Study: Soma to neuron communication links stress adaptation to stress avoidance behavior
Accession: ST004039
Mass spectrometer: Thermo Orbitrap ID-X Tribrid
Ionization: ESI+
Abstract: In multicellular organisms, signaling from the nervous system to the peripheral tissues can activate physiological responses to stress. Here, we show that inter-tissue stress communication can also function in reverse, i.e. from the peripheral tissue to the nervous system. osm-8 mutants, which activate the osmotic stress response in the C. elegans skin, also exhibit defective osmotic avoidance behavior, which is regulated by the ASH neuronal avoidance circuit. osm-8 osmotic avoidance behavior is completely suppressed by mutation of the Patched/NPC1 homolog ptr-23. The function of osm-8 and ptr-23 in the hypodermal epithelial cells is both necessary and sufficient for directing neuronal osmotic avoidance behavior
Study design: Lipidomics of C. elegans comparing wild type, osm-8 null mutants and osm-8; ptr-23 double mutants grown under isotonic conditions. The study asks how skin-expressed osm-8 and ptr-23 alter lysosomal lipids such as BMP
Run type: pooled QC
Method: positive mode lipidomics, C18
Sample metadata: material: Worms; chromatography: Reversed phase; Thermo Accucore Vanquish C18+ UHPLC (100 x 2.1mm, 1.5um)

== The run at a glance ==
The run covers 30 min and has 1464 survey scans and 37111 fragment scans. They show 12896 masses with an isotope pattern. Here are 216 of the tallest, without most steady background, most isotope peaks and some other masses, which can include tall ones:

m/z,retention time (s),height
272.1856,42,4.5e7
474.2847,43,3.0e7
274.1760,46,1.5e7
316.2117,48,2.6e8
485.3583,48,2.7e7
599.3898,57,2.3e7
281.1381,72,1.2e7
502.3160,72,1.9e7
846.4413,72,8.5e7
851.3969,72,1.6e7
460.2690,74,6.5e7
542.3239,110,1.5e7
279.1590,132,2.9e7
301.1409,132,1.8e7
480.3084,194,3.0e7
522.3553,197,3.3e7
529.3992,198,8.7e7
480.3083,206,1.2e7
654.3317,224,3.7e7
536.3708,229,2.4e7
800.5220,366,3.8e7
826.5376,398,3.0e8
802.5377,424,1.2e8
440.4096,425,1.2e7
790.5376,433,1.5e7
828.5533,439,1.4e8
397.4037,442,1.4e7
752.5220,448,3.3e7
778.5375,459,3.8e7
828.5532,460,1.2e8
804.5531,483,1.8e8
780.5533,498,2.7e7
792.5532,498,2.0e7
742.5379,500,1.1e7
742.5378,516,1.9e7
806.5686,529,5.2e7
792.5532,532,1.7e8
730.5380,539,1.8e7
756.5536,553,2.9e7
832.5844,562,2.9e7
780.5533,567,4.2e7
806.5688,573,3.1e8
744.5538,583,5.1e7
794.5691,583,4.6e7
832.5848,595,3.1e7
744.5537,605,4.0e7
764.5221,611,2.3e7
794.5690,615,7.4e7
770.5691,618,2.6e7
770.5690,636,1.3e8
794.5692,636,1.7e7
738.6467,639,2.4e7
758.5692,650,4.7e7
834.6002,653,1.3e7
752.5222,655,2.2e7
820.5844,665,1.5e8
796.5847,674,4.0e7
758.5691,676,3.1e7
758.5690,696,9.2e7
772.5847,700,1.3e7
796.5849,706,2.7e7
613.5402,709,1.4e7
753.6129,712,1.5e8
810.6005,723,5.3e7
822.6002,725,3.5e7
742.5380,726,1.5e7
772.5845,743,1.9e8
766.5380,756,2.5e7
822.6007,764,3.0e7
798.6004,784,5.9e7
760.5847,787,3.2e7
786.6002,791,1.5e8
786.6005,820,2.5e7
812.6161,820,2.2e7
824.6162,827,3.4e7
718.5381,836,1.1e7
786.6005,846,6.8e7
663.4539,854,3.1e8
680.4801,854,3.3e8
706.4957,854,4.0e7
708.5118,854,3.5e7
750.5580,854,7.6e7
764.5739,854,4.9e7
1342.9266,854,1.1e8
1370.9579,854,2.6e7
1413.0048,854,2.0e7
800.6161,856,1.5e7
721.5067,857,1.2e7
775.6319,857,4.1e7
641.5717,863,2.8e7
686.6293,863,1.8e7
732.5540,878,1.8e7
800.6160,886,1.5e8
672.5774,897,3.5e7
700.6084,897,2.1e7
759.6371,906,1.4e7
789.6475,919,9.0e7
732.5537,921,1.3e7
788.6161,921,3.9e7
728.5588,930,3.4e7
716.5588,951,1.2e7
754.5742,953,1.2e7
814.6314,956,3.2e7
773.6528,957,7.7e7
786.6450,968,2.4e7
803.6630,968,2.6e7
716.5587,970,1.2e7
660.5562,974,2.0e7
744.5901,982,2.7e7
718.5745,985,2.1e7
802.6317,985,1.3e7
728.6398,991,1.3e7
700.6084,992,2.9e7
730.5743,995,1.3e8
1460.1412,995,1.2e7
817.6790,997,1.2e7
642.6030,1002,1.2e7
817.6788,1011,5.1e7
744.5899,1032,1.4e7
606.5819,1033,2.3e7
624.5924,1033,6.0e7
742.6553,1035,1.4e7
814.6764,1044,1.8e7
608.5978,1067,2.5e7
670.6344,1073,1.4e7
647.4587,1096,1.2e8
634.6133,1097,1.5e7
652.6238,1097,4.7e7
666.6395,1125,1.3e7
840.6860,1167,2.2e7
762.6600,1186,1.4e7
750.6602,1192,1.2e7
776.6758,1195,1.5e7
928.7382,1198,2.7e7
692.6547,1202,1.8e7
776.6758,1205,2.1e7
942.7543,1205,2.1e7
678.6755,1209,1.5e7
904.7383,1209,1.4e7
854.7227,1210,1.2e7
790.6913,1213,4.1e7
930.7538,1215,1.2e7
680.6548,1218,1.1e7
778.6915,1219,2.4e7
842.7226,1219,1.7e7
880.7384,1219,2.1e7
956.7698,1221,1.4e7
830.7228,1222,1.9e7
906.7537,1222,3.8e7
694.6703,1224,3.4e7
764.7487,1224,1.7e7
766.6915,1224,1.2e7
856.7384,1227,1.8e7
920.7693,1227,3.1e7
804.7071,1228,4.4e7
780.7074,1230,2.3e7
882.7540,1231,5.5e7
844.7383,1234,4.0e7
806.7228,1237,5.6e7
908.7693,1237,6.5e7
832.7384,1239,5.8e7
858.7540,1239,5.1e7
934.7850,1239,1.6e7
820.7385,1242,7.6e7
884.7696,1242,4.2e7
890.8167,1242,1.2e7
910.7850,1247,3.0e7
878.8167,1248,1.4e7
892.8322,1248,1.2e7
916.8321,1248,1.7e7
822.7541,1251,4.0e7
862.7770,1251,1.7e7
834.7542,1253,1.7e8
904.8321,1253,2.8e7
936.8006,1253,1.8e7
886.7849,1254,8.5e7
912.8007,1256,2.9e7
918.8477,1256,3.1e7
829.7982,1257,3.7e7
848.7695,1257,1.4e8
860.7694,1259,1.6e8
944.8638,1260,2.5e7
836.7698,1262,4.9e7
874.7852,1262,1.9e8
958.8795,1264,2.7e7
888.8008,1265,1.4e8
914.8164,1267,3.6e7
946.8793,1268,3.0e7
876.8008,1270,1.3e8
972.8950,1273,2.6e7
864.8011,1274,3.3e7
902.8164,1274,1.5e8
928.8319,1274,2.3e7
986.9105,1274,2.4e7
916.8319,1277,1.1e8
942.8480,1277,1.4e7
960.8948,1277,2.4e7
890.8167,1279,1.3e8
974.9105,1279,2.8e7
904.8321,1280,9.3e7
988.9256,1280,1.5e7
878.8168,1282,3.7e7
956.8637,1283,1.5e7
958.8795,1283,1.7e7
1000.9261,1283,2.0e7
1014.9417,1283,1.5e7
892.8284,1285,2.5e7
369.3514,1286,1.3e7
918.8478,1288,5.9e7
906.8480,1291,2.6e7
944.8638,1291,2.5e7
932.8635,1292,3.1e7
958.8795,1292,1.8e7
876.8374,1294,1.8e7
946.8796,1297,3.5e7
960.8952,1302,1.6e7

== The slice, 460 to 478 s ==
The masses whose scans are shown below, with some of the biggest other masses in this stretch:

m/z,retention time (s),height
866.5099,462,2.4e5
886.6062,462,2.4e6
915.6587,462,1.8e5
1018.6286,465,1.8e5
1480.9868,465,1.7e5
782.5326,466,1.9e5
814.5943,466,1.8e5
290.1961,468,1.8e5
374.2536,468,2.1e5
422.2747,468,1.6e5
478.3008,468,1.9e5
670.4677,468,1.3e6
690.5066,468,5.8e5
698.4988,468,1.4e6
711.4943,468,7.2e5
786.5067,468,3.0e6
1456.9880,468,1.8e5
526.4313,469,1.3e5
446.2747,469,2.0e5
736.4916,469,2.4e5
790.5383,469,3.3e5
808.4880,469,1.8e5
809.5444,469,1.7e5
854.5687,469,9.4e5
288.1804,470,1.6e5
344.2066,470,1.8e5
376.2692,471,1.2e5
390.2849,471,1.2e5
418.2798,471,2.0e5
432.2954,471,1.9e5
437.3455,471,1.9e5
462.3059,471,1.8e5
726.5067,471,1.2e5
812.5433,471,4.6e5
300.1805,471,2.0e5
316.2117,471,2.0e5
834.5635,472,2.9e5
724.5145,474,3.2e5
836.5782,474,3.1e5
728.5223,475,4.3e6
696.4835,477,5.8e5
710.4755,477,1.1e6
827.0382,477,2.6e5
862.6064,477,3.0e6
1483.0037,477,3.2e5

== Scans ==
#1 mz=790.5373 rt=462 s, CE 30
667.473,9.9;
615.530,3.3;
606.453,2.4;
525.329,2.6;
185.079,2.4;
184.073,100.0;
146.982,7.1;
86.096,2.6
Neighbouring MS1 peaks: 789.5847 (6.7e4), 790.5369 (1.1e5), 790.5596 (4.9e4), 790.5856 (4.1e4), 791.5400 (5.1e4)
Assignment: Ion formula probably C45H77NO8P+.
Peaks:
184.073 C5H15NO4P+

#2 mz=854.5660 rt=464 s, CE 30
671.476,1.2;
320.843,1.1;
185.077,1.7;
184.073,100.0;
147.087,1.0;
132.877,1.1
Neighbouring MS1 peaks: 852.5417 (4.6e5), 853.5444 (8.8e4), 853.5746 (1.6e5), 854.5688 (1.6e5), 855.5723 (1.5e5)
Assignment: Lipid: PC 42:10 (C50H80NO8P, [M+H]+).
Peaks:
184.073 C5H15NO4P+

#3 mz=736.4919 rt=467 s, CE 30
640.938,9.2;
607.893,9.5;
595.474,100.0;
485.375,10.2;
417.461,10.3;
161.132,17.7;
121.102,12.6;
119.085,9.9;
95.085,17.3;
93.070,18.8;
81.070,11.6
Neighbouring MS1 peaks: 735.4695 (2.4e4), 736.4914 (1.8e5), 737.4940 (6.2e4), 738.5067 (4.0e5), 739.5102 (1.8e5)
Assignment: phosphatidylethanolamine; PE 36:6; C41H70NO8P; [M+H]+.
Peaks:
81.070 C6H9+
93.070 C7H9+
95.085 C7H11+
119.085 C9H11+
121.102 C9H13+
161.132 C12H17+
485.375 C28H54O4P+

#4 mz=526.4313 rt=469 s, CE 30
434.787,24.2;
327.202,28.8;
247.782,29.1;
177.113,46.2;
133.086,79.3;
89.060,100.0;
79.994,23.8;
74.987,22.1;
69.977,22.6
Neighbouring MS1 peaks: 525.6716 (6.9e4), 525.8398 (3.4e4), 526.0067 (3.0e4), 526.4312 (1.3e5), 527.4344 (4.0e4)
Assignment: Likely formula C27H56O8 ([M+NH4]+, ion C27H60NO8+).
Candidates for C27H56O8 [M+NH4]+, with the chance of each:
0.19 CCCCCCCCCCCCCOCCOCCOCCOCCOCCOCCOCCO
0.10 CCCCCCCCCCCC(C)OCCOCCOCCOCCOCCOCCOCCO (in silico)
0.71 not listed

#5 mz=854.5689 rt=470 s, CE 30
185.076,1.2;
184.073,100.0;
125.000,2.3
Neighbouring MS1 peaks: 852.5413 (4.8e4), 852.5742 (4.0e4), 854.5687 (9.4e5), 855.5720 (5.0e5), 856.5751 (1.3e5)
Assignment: [M+H]+ of PC 42:10, C50H80NO8P.
Peaks:
184.073 C5H15NO4P+

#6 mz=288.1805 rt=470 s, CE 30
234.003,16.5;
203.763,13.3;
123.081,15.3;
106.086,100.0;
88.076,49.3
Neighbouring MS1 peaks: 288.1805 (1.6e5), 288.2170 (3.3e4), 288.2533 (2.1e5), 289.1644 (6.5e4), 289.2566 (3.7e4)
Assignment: Ion formula C14H26NO5+; adduct and structure open.
Peaks:
88.076 C4H10NO+
106.086 C4H12NO2+
123.081 C8H11O+

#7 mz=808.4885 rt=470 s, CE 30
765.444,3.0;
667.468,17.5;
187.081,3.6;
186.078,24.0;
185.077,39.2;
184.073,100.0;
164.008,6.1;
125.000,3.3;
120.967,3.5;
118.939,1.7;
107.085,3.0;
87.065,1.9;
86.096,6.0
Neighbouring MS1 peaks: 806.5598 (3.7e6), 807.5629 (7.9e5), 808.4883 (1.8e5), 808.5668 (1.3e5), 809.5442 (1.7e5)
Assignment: Ion formula C45H72NNaO8P+; adduct and structure open. Class: Glycerophospholipids. This ion alone may not settle the call.
Peaks:
86.096 C5H12N+
164.008 C2H8NNaO4P+
667.468 C43H64NaO4+

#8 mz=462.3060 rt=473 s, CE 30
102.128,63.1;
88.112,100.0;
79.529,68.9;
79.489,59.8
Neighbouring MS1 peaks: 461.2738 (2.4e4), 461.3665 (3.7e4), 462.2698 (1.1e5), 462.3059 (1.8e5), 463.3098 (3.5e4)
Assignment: Ion formula probably C23H44NO8+. This ion alone may not settle the call.
Peaks:
88.112 C5H14N+
102.128 C6H16N+

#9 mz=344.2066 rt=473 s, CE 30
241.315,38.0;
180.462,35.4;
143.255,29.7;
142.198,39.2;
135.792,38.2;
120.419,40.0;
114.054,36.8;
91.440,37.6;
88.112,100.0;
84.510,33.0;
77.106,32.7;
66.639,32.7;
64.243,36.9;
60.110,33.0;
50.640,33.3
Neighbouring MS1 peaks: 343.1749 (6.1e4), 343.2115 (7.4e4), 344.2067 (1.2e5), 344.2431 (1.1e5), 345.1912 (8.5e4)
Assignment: Ion formula probably C17H30NO6+. This ion alone may not settle the call. Much of the strong signal is not assigned to this ion. The spectrum may be mixed.

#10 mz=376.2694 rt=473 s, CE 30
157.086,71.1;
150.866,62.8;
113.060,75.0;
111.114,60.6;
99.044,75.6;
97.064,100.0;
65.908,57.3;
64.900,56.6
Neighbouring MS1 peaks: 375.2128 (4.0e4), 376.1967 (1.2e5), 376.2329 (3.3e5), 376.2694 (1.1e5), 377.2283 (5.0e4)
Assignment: Ion formula probably C19H38NO6+. This scan alone may not settle the call. The spectrum may be mixed.
Peaks:
97.064 C6H9O+
99.044 C5H7O2+
113.060 C6H9O2+
157.086 C8H13O3+

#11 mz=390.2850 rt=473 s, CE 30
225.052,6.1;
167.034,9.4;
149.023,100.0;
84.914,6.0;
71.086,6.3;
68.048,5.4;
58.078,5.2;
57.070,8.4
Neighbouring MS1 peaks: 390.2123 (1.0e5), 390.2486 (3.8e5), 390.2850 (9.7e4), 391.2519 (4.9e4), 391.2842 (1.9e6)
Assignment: Ion formula probably C20H40NO6+. This ion alone may not settle the call. The spectrum may be mixed.
Peaks:
57.070 C4H9+
71.086 C5H11+
149.023 C8H5O3+
167.034 C8H7O4+

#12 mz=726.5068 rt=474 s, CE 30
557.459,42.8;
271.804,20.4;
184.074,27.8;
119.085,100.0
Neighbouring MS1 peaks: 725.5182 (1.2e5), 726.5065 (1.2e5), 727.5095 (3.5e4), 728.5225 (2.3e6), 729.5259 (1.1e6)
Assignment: Ion formula probably C40H73NO8P+.
Peaks:
119.085 C9H11+
557.459 C39H59NO+•

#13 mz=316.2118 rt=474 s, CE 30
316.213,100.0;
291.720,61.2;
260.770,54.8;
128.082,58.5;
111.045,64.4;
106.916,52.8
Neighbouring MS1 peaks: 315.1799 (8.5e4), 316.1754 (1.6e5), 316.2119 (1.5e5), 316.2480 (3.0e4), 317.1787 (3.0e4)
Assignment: Ion formula probably C16H30NO5+. This scan alone may not settle the call. The spectrum may be mixed.

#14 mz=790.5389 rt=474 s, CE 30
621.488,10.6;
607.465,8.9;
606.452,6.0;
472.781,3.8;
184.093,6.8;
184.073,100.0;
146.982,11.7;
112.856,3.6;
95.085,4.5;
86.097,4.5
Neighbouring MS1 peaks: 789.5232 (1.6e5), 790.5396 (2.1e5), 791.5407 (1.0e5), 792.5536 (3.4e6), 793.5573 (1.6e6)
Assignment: Ion formula probably C45H77NO8P+.
Peaks:
86.097 C5H12N+
95.085 C7H11+
184.073 C5H15NO4P+
606.452 C39H60NO4+
621.488 C41H65O4+

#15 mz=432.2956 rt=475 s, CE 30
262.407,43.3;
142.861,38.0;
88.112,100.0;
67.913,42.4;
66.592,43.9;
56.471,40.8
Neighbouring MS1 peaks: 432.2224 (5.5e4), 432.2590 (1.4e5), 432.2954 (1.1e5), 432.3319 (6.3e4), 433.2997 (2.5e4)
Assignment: Ion formula probably C22H42NO7+. This scan alone may not settle the call. Much of the strong signal is not assigned to this ion. The spectrum may be mixed.

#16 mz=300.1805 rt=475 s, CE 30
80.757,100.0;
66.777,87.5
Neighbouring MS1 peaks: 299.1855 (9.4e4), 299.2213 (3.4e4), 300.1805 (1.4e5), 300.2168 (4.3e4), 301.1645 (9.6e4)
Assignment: Ion formula probably C15H26NO5+. This scan alone may not settle the call. Much of the strong signal is not assigned to this ion.

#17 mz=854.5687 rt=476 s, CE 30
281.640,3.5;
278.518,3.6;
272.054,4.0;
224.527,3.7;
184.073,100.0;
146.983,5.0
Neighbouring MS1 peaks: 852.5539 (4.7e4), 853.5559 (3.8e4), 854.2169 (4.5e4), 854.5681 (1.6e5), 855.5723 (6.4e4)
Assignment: [M+H]+ of PC 42:10, C50H80NO8P. This scan alone may not settle the call.
Peaks:
184.073 C5H15NO4P+

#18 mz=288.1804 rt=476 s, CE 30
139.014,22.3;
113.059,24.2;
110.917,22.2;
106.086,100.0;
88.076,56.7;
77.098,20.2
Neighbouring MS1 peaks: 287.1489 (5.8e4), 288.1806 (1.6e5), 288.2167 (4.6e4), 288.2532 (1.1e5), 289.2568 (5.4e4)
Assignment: Ion formula C14H26NO5+; adduct and structure open.
Peaks:
88.076 C4H10NO+
106.086 C4H12NO2+
113.059 C6H9O2+

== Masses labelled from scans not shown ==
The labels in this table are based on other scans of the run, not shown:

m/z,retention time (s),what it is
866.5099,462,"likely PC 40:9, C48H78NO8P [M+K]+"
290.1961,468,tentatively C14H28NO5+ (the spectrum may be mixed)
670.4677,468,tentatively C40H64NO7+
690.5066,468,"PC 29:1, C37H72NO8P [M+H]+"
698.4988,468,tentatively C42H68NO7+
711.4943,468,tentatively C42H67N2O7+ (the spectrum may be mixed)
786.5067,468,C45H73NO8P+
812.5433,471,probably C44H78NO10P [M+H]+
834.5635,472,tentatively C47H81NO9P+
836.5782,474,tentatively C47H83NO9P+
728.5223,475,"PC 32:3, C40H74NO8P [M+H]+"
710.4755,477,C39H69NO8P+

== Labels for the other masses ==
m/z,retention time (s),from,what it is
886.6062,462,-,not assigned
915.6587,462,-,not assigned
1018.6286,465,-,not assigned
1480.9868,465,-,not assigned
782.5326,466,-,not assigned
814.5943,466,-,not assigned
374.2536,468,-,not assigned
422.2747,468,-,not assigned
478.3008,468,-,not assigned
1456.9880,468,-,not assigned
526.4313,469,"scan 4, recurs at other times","probably C27H56O8 [M+NH4]+ (perhaps background, or a peak's tail)"
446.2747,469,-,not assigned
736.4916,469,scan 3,"PE 36:6, C41H70NO8P [M+H]+"
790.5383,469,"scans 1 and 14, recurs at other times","tentatively C45H77NO8P+ (perhaps background, or a peak's tail)"
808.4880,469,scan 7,probably C45H72NNaO8P+
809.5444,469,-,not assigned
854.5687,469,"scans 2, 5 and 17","PC 42:10, C50H80NO8P [M+H]+"
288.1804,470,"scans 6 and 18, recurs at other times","C14H26NO5+ (perhaps background, or a peak's tail)"
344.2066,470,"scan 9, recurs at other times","tentatively C17H30NO6+ (the spectrum may be mixed) (perhaps background, or a peak's tail)"
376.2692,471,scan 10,tentatively C19H38NO6+ (the spectrum may be mixed)
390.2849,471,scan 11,tentatively C20H40NO6+ (the spectrum may be mixed)
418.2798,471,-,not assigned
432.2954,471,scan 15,tentatively C22H42NO7+ (the spectrum may be mixed)
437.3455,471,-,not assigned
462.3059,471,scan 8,tentatively C23H44NO8+
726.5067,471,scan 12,tentatively C40H73NO8P+
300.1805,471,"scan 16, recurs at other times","tentatively C15H26NO5+ (the spectrum may be mixed) (perhaps background, or a peak's tail)"
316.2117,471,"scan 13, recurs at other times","tentatively C16H30NO5+ (the spectrum may be mixed) (perhaps background, or a peak's tail)"
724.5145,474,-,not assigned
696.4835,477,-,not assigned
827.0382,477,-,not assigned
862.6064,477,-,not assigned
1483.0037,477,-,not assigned